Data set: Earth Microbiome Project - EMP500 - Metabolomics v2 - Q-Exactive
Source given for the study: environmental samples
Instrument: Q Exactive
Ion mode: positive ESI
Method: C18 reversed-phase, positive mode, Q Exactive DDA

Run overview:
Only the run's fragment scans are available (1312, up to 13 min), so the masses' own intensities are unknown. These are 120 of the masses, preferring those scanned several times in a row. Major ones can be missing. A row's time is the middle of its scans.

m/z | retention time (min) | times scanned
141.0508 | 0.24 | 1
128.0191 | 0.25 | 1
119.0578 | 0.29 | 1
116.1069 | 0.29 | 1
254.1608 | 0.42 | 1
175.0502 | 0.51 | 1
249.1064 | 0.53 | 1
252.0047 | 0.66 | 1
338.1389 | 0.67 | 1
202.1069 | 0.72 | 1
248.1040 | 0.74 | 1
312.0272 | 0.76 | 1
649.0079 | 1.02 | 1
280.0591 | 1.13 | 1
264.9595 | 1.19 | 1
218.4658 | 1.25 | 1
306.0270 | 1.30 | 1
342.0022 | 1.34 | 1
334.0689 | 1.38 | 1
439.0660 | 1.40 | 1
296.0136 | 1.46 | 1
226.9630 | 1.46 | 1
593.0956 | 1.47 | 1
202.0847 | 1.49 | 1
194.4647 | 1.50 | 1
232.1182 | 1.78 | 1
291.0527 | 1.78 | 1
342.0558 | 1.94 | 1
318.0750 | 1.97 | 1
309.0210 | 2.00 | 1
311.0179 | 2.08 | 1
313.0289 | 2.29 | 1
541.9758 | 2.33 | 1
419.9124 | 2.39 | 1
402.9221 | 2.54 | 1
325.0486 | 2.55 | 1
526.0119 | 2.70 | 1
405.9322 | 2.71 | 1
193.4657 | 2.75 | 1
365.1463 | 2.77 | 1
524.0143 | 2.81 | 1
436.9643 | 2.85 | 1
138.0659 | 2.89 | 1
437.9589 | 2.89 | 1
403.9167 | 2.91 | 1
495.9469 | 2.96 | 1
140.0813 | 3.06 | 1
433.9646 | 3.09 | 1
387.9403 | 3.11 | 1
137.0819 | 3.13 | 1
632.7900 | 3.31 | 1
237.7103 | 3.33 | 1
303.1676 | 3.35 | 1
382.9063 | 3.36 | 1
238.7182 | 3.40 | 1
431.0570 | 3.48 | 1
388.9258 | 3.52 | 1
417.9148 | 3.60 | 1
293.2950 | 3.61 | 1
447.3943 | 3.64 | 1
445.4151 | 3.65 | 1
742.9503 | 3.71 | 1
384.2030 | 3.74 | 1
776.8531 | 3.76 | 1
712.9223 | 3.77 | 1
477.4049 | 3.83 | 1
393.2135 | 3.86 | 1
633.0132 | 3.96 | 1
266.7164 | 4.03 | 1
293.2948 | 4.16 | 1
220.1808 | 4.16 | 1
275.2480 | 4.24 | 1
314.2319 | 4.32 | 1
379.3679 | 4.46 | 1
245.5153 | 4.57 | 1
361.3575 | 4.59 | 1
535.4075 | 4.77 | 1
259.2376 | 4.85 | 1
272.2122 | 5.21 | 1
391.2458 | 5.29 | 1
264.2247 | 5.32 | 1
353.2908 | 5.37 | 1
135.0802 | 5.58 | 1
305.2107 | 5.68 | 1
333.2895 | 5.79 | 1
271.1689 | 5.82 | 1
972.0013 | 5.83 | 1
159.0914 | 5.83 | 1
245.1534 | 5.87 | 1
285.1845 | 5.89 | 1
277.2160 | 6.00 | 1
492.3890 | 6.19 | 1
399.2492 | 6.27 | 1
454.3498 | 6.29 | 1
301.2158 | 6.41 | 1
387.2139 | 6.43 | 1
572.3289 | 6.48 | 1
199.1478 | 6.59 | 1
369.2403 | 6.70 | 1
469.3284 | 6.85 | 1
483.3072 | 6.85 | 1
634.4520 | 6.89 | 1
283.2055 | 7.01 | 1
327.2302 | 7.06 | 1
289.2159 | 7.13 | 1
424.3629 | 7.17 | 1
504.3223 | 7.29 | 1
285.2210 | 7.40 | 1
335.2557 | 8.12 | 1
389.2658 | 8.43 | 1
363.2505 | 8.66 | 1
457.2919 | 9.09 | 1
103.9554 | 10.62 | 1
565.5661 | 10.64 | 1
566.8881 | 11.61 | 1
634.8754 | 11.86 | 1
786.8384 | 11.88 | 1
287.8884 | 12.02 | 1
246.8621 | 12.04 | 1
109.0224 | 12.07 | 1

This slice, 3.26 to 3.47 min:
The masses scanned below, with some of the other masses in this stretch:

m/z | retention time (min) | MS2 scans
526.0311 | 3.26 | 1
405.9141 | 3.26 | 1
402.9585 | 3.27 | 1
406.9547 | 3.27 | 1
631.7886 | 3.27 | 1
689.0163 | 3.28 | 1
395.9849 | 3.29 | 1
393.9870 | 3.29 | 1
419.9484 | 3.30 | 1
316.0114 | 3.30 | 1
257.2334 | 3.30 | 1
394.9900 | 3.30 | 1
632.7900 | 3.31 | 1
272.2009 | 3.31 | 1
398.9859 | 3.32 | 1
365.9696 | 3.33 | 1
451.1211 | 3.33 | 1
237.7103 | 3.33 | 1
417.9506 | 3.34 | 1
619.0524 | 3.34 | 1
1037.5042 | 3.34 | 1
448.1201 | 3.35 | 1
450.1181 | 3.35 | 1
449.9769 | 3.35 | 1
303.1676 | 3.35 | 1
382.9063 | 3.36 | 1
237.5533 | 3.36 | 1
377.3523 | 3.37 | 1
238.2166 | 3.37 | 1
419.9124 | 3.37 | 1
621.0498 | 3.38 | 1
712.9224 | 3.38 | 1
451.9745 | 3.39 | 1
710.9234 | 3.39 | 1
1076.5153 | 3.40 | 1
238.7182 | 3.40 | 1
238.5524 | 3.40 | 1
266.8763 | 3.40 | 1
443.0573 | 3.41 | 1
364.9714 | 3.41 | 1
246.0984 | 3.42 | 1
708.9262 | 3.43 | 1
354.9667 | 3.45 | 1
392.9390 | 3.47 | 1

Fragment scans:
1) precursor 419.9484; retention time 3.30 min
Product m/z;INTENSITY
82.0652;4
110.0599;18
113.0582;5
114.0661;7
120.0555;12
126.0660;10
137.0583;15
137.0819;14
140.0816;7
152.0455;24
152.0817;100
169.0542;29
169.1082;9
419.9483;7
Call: Fragments with one fitting formula: 169.1082 C7H13N4O+, 152.0817 C7H10N3O+, 152.0455 C6H6N3O2+, 140.0816 C6H10N3O+, 137.0819 C6H9N4+, 126.0660 C5H8N3O+, 120.0555 C6H6N3+, 114.0661 C4H8N3O+, 110.0599 C6H8NO+. No formula scored well. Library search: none.

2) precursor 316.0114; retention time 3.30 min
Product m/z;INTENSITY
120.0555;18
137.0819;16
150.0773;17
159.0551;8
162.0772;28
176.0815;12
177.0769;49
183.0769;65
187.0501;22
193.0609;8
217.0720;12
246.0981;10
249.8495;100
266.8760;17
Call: No formula scored well. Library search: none.

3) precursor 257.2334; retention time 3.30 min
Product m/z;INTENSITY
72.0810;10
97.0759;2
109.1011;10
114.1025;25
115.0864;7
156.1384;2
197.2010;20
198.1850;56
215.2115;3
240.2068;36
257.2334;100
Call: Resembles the [M+H]+ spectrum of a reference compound (CCCCC(=O)NCCCCN=C(N)N, m/z 215.1866); the precursor differs by +C3H6. 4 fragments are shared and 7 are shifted. Ion C13H29N4O+, neutral C13H28N4O.
Assigned peaks:
- m/z 72.0810 C4H10N+ (C9H19N3O lost)
- m/z 97.0759 C5H9N2+ (C8H20N2O lost)
- m/z 114.1025 C5H12N3+ (C8H17NO lost)
- m/z 115.0864 C5H11N2O+ (C8H18N2 lost)
- m/z 156.1384 C9H18NO+ (C4H11N3 lost)
- m/z 197.2010 C12H25N2+ (CH4N2O lost)
- m/z 198.1850 C12H24NO+ (CH5N3 lost)
- m/z 215.2115 C12H27N2O+ (CH2N2 lost)
- m/z 240.2068 C13H26N3O+ (NH3 lost)
- m/z 257.2334 C13H29N4O+ precursor

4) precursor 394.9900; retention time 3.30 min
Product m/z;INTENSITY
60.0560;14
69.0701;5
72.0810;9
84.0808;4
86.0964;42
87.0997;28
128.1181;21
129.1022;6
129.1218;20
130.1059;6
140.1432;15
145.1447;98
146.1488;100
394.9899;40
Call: Likely formula C11H17Br2N5O ([M+H]+, ion C11H18Br2N5O+). (p = 0.87) Likely class: Carboxylic acids and derivatives. What was isolated is the M+1 isotope of that ion.

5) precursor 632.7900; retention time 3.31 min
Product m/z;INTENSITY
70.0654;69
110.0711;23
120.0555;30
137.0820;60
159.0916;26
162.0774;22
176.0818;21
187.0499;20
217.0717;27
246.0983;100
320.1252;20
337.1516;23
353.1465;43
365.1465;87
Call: Fragments with one fitting formula: 162.0774 C7H8N5+, 159.0916 C10H11N2+, 137.0820 C6H9N4+, 120.0555 C6H6N3+, 110.0711 C5H8N3+, 70.0654 C4H8N+. Often a marker: 159.0916 (tryptophan immonium), 110.0711 (histidine immonium), 70.0654 (proline immonium); isomers are possible. No formula scored well. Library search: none.

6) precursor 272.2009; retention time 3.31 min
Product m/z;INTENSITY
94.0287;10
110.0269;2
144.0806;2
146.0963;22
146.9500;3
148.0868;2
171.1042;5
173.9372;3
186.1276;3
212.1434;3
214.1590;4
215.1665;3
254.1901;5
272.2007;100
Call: Likely formula C18H25NO ([M+H]+, ion C18H26NO+). (p = 0.82).
Assigned peaks:
- m/z 94.0287 C5H4NO+ (C13H22 lost)
- m/z 144.0806 C10H10N+ (C8H16O lost)
- m/z 146.0963 C10H12N+ (C8H14O lost)
- m/z 171.1042 C12H13N+•
- m/z 186.1276 C13H16N+ (C5H10O lost)
- m/z 212.1434 C15H18N+ (C3H8O lost)
- m/z 214.1590 C15H20N+ (C3H6O lost)
- m/z 215.1665 C15H21N+•
- m/z 254.1901 C18H24N+ (H2O lost)
- m/z 272.2007 C18H26NO+ precursor

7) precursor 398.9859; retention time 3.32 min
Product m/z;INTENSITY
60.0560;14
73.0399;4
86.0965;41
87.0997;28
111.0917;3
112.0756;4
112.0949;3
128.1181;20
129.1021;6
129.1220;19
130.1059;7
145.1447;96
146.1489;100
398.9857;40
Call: Fragments with one fitting formula: 145.1447 C6H17N4+, 129.1021 C6H13N2O+, 128.1181 C6H14N3+, 86.0965 C5H12N+. Often a marker: 86.0965 (leucine or isoleucine immonium); isomers are possible. No formula scored well. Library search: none.

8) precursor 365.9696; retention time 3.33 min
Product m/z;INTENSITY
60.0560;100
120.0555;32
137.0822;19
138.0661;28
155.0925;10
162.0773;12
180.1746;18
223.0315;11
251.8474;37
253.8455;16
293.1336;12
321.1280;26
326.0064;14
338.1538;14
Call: Fragments with one fitting formula: 162.0773 C7H8N5+, 155.0925 C6H11N4O+, 138.0661 C6H8N3O+, 137.0822 C6H9N4+, 120.0555 C6H6N3+. No formula scored well. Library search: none.

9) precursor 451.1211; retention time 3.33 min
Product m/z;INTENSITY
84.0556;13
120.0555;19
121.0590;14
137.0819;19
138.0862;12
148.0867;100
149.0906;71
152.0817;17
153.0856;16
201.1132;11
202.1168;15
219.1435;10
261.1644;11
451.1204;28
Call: Fragments with one fitting formula: 152.0817 C7H10N3O+, 148.0867 C8H10N3+, 137.0819 C6H9N4+, 120.0555 C6H6N3+, 84.0556 C3H6N3+. No formula scored well. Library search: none.

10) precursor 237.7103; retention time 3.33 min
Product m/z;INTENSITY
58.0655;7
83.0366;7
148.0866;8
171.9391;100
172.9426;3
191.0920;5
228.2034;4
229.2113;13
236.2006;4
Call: No formula scored well. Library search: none.

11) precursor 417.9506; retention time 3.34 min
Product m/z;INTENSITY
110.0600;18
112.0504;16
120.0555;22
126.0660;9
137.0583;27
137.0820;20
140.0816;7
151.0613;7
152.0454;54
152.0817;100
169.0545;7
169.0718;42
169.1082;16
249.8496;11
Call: Likely formula C12H13Br2N5O2 ([M+H]+, ion C12H14Br2N5O2+). (p = 0.99).
Assigned peaks:
- m/z 110.0600 C6H8NO+
- m/z 112.0504 C4H6N3O+
- m/z 120.0555 C6H6N3+
- m/z 126.0660 C5H8N3O+
- m/z 137.0583 C6H7N3O+•
- m/z 137.0820 C6H9N4+
- m/z 140.0816 C6H10N3O+
- m/z 151.0613 C6H7N4O+
- m/z 152.0454 C6H6N3O2+
- m/z 152.0817 C7H10N3O+
- m/z 169.0718 C6H9N4O2+
- m/z 169.1082 C7H13N4O+
- m/z 249.8496 C5H2Br2NO+ (C7H12N4O lost)

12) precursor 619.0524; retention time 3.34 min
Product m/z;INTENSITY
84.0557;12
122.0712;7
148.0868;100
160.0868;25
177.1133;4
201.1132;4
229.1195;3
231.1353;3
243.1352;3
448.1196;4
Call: Likely formula C22H24Br2N10O2 ([M+H]+, ion C22H25Br2N10O2+). (p = 0.99).
Structure candidates for C22H24Br2N10O2 [M+H]+, most likely first:
- Sceptrin, N=c1[nH]cc(C2C(CNC(=O)c3cc(Br)c[nH]3)C(CNC(=O)c3cc(Br)c[nH]3)C2c2c[nH]c(=N)[nH]2)[nH]1: 39%
- Ageliferin, Nc1nc(C2c3[nH]c(N)nc3CC(CNC(=O)c3cc(Br)c[nH]3)C2CNC(=O)c2cc(Br)c[nH]2)c[nH]1: 28%
- Nc1ncc(C(CCNC(=O)c2cc(Br)c[nH]2)c2[nH]c(N)nc2C=CCNC(=O)c2cc(Br)c[nH]2)[nH]1: 9%
- none of these: 24%
Assigned peaks:
- m/z 84.0557 C3H6N3+
- m/z 122.0712 C6H8N3+
- m/z 148.0868 C8H10N3+
- m/z 160.0868 C9H10N3+
- m/z 201.1132 C11H13N4+

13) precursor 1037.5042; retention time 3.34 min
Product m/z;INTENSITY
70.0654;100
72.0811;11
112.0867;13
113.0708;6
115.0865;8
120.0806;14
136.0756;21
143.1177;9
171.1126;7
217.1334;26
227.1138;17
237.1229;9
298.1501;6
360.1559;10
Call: Tentative composition C48H69N12O14+. (p = 0.71).
Assigned peaks:
- m/z 70.0654 C4H8N+
- m/z 72.0811 C4H10N+
- m/z 112.0867 C5H10N3+
- m/z 113.0708 C5H9N2O+
- m/z 115.0865 C5H11N2O+
- m/z 120.0806 C8H10N+
- m/z 136.0756 C8H10NO+
- m/z 143.1177 C7H15N2O+
- m/z 171.1126 C8H15N2O2+
- m/z 217.1334 C13H17N2O+
- m/z 227.1138 C9H15N4O3+
- m/z 237.1229 C12H17N2O3+

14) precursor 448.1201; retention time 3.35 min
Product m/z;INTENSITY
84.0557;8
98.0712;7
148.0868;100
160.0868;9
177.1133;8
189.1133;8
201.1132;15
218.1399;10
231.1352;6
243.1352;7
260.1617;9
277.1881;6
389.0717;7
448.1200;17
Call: Likely formula C17H22BrN9O ([M+H]+, ion C17H23BrN9O+). (p = 0.78).
Structure candidates for C17H22BrN9O [M+H]+, most likely first:
- NCC1C(CNC(=O)c2cc(Br)c[nH]2)C(c2cnc(N)[nH]2)C1c1cnc(N)[nH]1 (in silico): 11%
- NCC1C(c2cnc(N)[nH]2)C(CNC(=O)c2cc(Br)c[nH]2)C1c1cnc(N)[nH]1 (in silico): 3%
- none of these: 86%
Assigned peaks:
- m/z 84.0557 C3H6N3+
- m/z 98.0712 C4H8N3+
- m/z 148.0868 C8H10N3+
- m/z 160.0868 C9H10N3+
- m/z 189.1133 C10H13N4+
- m/z 201.1132 C11H13N4+
- m/z 218.1399 C11H16N5+
- m/z 231.1352 C11H15N6+
- m/z 243.1352 C12H15N6+
- m/z 260.1617 C12H18N7+ (C5H5BrN2O lost)
- m/z 277.1881 C12H21N8+ (C5H2BrNO lost)
- m/z 389.0717 C16H18BrN6O+ (CH5N3 lost)
- m/z 448.1200 C17H23BrN9O+ precursor

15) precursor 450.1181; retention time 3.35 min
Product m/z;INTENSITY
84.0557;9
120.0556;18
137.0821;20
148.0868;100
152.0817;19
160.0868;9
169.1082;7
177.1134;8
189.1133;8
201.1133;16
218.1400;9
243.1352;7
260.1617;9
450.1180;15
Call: Fragments with one fitting formula: 169.1082 C7H13N4O+, 160.0868 C9H10N3+, 152.0817 C7H10N3O+, 148.0868 C8H10N3+, 137.0821 C6H9N4+, 120.0556 C6H6N3+, 84.0557 C3H6N3+. Tentative formulas, best first: C17H20N7O6S+, score 0.28. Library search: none.

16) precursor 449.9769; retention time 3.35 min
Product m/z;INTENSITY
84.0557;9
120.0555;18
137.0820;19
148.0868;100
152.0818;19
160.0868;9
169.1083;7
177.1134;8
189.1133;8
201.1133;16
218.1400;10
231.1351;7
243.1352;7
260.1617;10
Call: Fragments with one fitting formula: 169.1083 C7H13N4O+, 160.0868 C9H10N3+, 152.0818 C7H10N3O+, 148.0868 C8H10N3+, 137.0820 C6H9N4+, 120.0555 C6H6N3+, 84.0557 C3H6N3+. No formula scored well. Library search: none.

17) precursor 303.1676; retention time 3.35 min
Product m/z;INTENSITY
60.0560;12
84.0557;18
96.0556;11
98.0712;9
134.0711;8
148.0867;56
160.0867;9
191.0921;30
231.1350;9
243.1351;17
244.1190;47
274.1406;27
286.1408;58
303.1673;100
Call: Likely formula C13H18N8O ([M+H]+, ion C13H19N8O+). (p = 0.81).
Assigned peaks:
- m/z 84.0557 C3H6N3+
- m/z 96.0556 C4H6N3+
- m/z 98.0712 C4H8N3+
- m/z 134.0711 C7H8N3+ (C6H11N5O lost)
- m/z 148.0867 C8H10N3+ (C5H9N5O lost)
- m/z 160.0867 C9H10N3+ (C4H9N5O lost)
- m/z 191.0921 C9H11N4O+ (C4H8N4 lost)
- m/z 231.1350 C11H15N6+ (C2H4N2O lost)
- m/z 243.1351 C12H15N6+ (CH4N2O lost)
- m/z 244.1190 C12H14N5O+ (CH5N3 lost)
- m/z 274.1406 C12H16N7O+ (CH3N lost)
- m/z 286.1408 C13H16N7O+ (NH3 lost)
- m/z 303.1673 C13H19N8O+ precursor

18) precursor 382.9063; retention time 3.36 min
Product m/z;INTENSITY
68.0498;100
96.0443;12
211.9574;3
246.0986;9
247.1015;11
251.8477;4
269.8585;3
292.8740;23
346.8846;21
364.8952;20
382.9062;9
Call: Losses from the precursor: H2O to 364.8952, 2 H2O to 346.8846. Fragments with one fitting formula: 96.0443 C5H6NO+, 68.0498 C4H6N+. No formula scored well. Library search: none.

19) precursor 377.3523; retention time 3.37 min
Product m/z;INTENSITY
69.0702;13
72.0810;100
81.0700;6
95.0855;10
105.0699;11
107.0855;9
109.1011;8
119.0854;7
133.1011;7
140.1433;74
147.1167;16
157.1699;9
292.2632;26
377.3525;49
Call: Likely formula C24H44N2O ([M+H]+, ion C24H45N2O+). (p = 0.94).
Assigned peaks:
- m/z 69.0702 C5H9+
- m/z 72.0810 C4H10N+
- m/z 81.0700 C6H9+
- m/z 95.0855 C7H11+
- m/z 105.0699 C8H9+
- m/z 107.0855 C8H11+
- m/z 109.1011 C8H13+
- m/z 119.0854 C9H11+
- m/z 133.1011 C10H13+
- m/z 140.1433 C9H18N+
- m/z 147.1167 C11H15+
- m/z 157.1699 C9H21N2+
- m/z 292.2632 C19H34NO+ (C5H11N lost)
- m/z 377.3525 C24H45N2O+ precursor

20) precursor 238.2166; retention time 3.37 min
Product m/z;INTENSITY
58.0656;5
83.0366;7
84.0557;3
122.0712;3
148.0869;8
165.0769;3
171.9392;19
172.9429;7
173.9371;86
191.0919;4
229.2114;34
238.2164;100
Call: The ion is C15H28NO+. This scan alone may not settle the call. Much of the strong signal is not assigned to this ion.

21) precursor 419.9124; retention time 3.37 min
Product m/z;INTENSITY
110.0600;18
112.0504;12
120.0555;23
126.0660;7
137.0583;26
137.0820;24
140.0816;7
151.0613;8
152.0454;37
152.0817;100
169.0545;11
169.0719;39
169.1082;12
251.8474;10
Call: Fragments with one fitting formula: 169.1082 C7H13N4O+, 169.0719 C6H9N4O2+, 152.0817 C7H10N3O+, 152.0454 C6H6N3O2+, 151.0613 C6H7N4O+, 140.0816 C6H10N3O+, 137.0820 C6H9N4+, 126.0660 C5H8N3O+, 120.0555 C6H6N3+, 112.0504 C4H6N3O+, 110.0600 C6H8NO+. No formula scored well. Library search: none.

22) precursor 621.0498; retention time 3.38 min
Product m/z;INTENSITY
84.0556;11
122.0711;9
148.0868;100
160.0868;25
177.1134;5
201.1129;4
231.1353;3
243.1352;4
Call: Tentative composition C22H25Br2N10O2+. What was isolated is the M+2 isotope of that ion. (p = 0.63)

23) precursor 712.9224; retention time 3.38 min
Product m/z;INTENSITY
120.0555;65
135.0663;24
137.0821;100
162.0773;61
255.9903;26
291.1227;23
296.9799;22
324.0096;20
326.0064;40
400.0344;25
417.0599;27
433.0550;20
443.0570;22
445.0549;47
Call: Fragments with one fitting formula: 162.0773 C7H8N5+, 137.0821 C6H9N4+, 135.0663 C6H7N4+, 120.0555 C6H6N3+. No formula scored well. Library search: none.

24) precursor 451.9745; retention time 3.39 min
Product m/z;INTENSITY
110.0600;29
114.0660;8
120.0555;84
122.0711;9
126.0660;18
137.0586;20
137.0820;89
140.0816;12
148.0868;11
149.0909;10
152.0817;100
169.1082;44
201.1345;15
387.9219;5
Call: Fragments with one fitting formula: 169.1082 C7H13N4O+, 152.0817 C7H10N3O+, 148.0868 C8H10N3+, 140.0816 C6H10N3O+, 137.0820 C6H9N4+, 126.0660 C5H8N3O+, 122.0711 C6H8N3+, 120.0555 C6H6N3+, 114.0660 C4H8N3O+, 110.0600 C6H8NO+. No formula scored well. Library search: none.

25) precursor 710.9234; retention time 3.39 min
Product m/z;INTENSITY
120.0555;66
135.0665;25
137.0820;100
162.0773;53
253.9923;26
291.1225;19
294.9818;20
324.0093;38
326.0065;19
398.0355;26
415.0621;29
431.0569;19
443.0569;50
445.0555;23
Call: Fragments with one fitting formula: 162.0773 C7H8N5+, 137.0820 C6H9N4+, 135.0665 C6H7N4+, 120.0555 C6H6N3+. No formula scored well. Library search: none.

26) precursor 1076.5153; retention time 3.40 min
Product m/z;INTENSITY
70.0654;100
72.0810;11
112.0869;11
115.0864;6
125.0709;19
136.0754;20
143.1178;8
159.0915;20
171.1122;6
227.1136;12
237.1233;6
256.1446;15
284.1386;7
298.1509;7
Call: Fragments with one fitting formula: 171.1122 C8H15N2O2+, 159.0915 C10H11N2+, 143.1178 C7H15N2O+, 136.0754 C8H10NO+, 125.0709 C6H9N2O+, 115.0864 C5H11N2O+, 112.0869 C5H10N3+, 72.0810 C4H10N+, 70.0654 C4H8N+. Often a marker: 159.0915 (tryptophan immonium), 136.0754 (tyrosine immonium), 70.0654 (proline immonium); isomers are possible. No formula scored well. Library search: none.

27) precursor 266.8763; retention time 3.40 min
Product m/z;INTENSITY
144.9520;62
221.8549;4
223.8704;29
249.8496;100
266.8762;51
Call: Likely formula C5H4Br2N2O ([M+H]+, ion C5H5Br2N2O+). (p = 0.99). Likely class: Carboxylic acids and derivatives.
Structure candidates for C5H4Br2N2O [M+H]+, most likely first:
- 4,5-dibromo-1h-pyrrole-2-carboxamide, NC(=O)c1cc(Br)c(Br)[nH]1: 36%
- dibromopyrrole-2-carboxamide, NC(=O)c1[nH]cc(Br)c1Br: 13%
- none of these: 51%
Assigned peaks:
- m/z 221.8549 C4H2Br2N+ (CH3NO lost)
- m/z 223.8704 C4H4Br2N+ (HNCO lost)
- m/z 249.8496 C5H2Br2NO+ (NH3 lost)
- m/z 266.8762 C5H5Br2N2O+ precursor

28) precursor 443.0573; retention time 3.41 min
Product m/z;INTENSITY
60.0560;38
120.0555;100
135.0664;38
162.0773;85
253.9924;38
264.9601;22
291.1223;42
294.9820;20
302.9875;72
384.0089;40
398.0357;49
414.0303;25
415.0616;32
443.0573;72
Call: Losses from the precursor: CO to 415.0616, CH3NO to 398.0357. Fragments with one fitting formula: 162.0773 C7H8N5+, 135.0664 C6H7N4+, 120.0555 C6H6N3+. Tentative formulas, best first: C17H10F2N8O3P+, score 0.50; C18H10ClF2N8O2+, score 0.50. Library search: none.

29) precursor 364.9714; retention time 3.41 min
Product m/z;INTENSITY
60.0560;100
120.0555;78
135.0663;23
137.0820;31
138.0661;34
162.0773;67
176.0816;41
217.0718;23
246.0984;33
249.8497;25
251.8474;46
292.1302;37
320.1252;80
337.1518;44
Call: Fragments with one fitting formula: 162.0773 C7H8N5+, 138.0661 C6H8N3O+, 137.0820 C6H9N4+, 135.0663 C6H7N4+, 120.0555 C6H6N3+. No formula scored well. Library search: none.

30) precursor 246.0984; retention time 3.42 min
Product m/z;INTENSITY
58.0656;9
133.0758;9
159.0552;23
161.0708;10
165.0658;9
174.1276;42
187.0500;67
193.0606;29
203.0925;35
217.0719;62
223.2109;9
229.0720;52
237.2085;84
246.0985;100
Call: Likely formula C11H11N5O2 ([M+H]+, ion C11H12N5O2+). (p = 0.97).
Structure candidates for C11H11N5O2 [M+H]+, most likely first:
- N=C1NC(=O)C(=C2CCNC(=O)c3[nH]ccc32)N1: 42%
- NC1=NC(=C2CNC(=O)c3[nH]ccc3C2)C(=O)N1: 5%
- none of these: 53%
Assigned peaks:
- m/z 58.0656 C3H8N+ (C8H4N4O2 lost)
- m/z 133.0758 C8H9N2+ (C3H3N3O2 lost)
- m/z 159.0552 C9H7N2O+ (C2H5N3O lost)
- m/z 161.0708 C9H9N2O+ (C2H3N3O lost)
- m/z 165.0658 C8H9N2O2+ (C3H3N3 lost)
- m/z 187.0500 C10H7N2O2+ (CH5N3 lost)
- m/z 203.0925 C10H11N4O+ (HNCO lost)
- m/z 217.0719 C10H9N4O2+ (CH3N lost)
- m/z 229.0720 C11H9N4O2+ (NH3 lost)
- m/z 246.0985 C11H12N5O2+ precursor

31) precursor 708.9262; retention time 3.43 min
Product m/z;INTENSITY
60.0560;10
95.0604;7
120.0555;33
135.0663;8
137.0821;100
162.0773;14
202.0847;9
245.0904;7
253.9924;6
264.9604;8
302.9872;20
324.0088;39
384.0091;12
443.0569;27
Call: Fragments with one fitting formula: 162.0773 C7H8N5+, 137.0821 C6H9N4+, 135.0663 C6H7N4+, 120.0555 C6H6N3+, 95.0604 C5H7N2+. No formula scored well. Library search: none.

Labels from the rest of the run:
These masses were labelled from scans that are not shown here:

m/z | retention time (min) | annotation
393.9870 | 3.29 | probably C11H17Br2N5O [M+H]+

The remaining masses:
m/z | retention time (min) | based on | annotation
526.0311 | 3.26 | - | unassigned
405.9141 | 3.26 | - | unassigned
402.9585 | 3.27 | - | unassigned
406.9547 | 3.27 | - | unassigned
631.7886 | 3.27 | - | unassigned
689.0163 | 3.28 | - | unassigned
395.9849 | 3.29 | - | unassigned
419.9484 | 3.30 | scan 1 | unassigned
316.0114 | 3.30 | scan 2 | unassigned
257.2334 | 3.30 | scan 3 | probably C13H28N4O [M+H]+
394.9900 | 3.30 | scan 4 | perhaps an isotope peak of C11H18Br2N5O+
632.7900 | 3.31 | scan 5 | unassigned
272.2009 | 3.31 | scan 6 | probably C18H25NO [M+H]+
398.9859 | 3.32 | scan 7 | unassigned
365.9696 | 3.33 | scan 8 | unassigned
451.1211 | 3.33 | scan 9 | unassigned
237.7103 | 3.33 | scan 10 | unassigned
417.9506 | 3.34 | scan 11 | probably C12H13Br2N5O2 [M+H]+
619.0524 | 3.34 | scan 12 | probably C22H24Br2N10O2 [M+H]+
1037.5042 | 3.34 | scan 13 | tentatively C48H69N12O14+
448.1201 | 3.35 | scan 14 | probably C17H22BrN9O [M+H]+
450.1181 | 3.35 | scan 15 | unassigned
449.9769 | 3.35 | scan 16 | unassigned
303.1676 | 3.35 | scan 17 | probably C13H18N8O [M+H]+
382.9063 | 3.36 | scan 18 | unassigned
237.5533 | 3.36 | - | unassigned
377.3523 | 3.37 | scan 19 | probably C24H44N2O [M+H]+
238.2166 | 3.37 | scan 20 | probably C15H28NO+ (the spectrum may be mixed)
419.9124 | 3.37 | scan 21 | unassigned
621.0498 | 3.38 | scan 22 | perhaps an isotope peak of C22H25Br2N10O2+
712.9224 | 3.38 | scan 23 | unassigned
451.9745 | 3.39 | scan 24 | unassigned
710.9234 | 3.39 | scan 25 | unassigned
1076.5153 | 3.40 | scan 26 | unassigned
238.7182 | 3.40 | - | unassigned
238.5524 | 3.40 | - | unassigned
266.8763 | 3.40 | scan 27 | probably C5H4Br2N2O [M+H]+
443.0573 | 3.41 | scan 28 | unassigned
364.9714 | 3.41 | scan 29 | unassigned
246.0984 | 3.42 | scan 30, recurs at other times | probably C11H11N5O2 [M+H]+ (perhaps background, or a peak's tail)
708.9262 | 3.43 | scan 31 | unassigned
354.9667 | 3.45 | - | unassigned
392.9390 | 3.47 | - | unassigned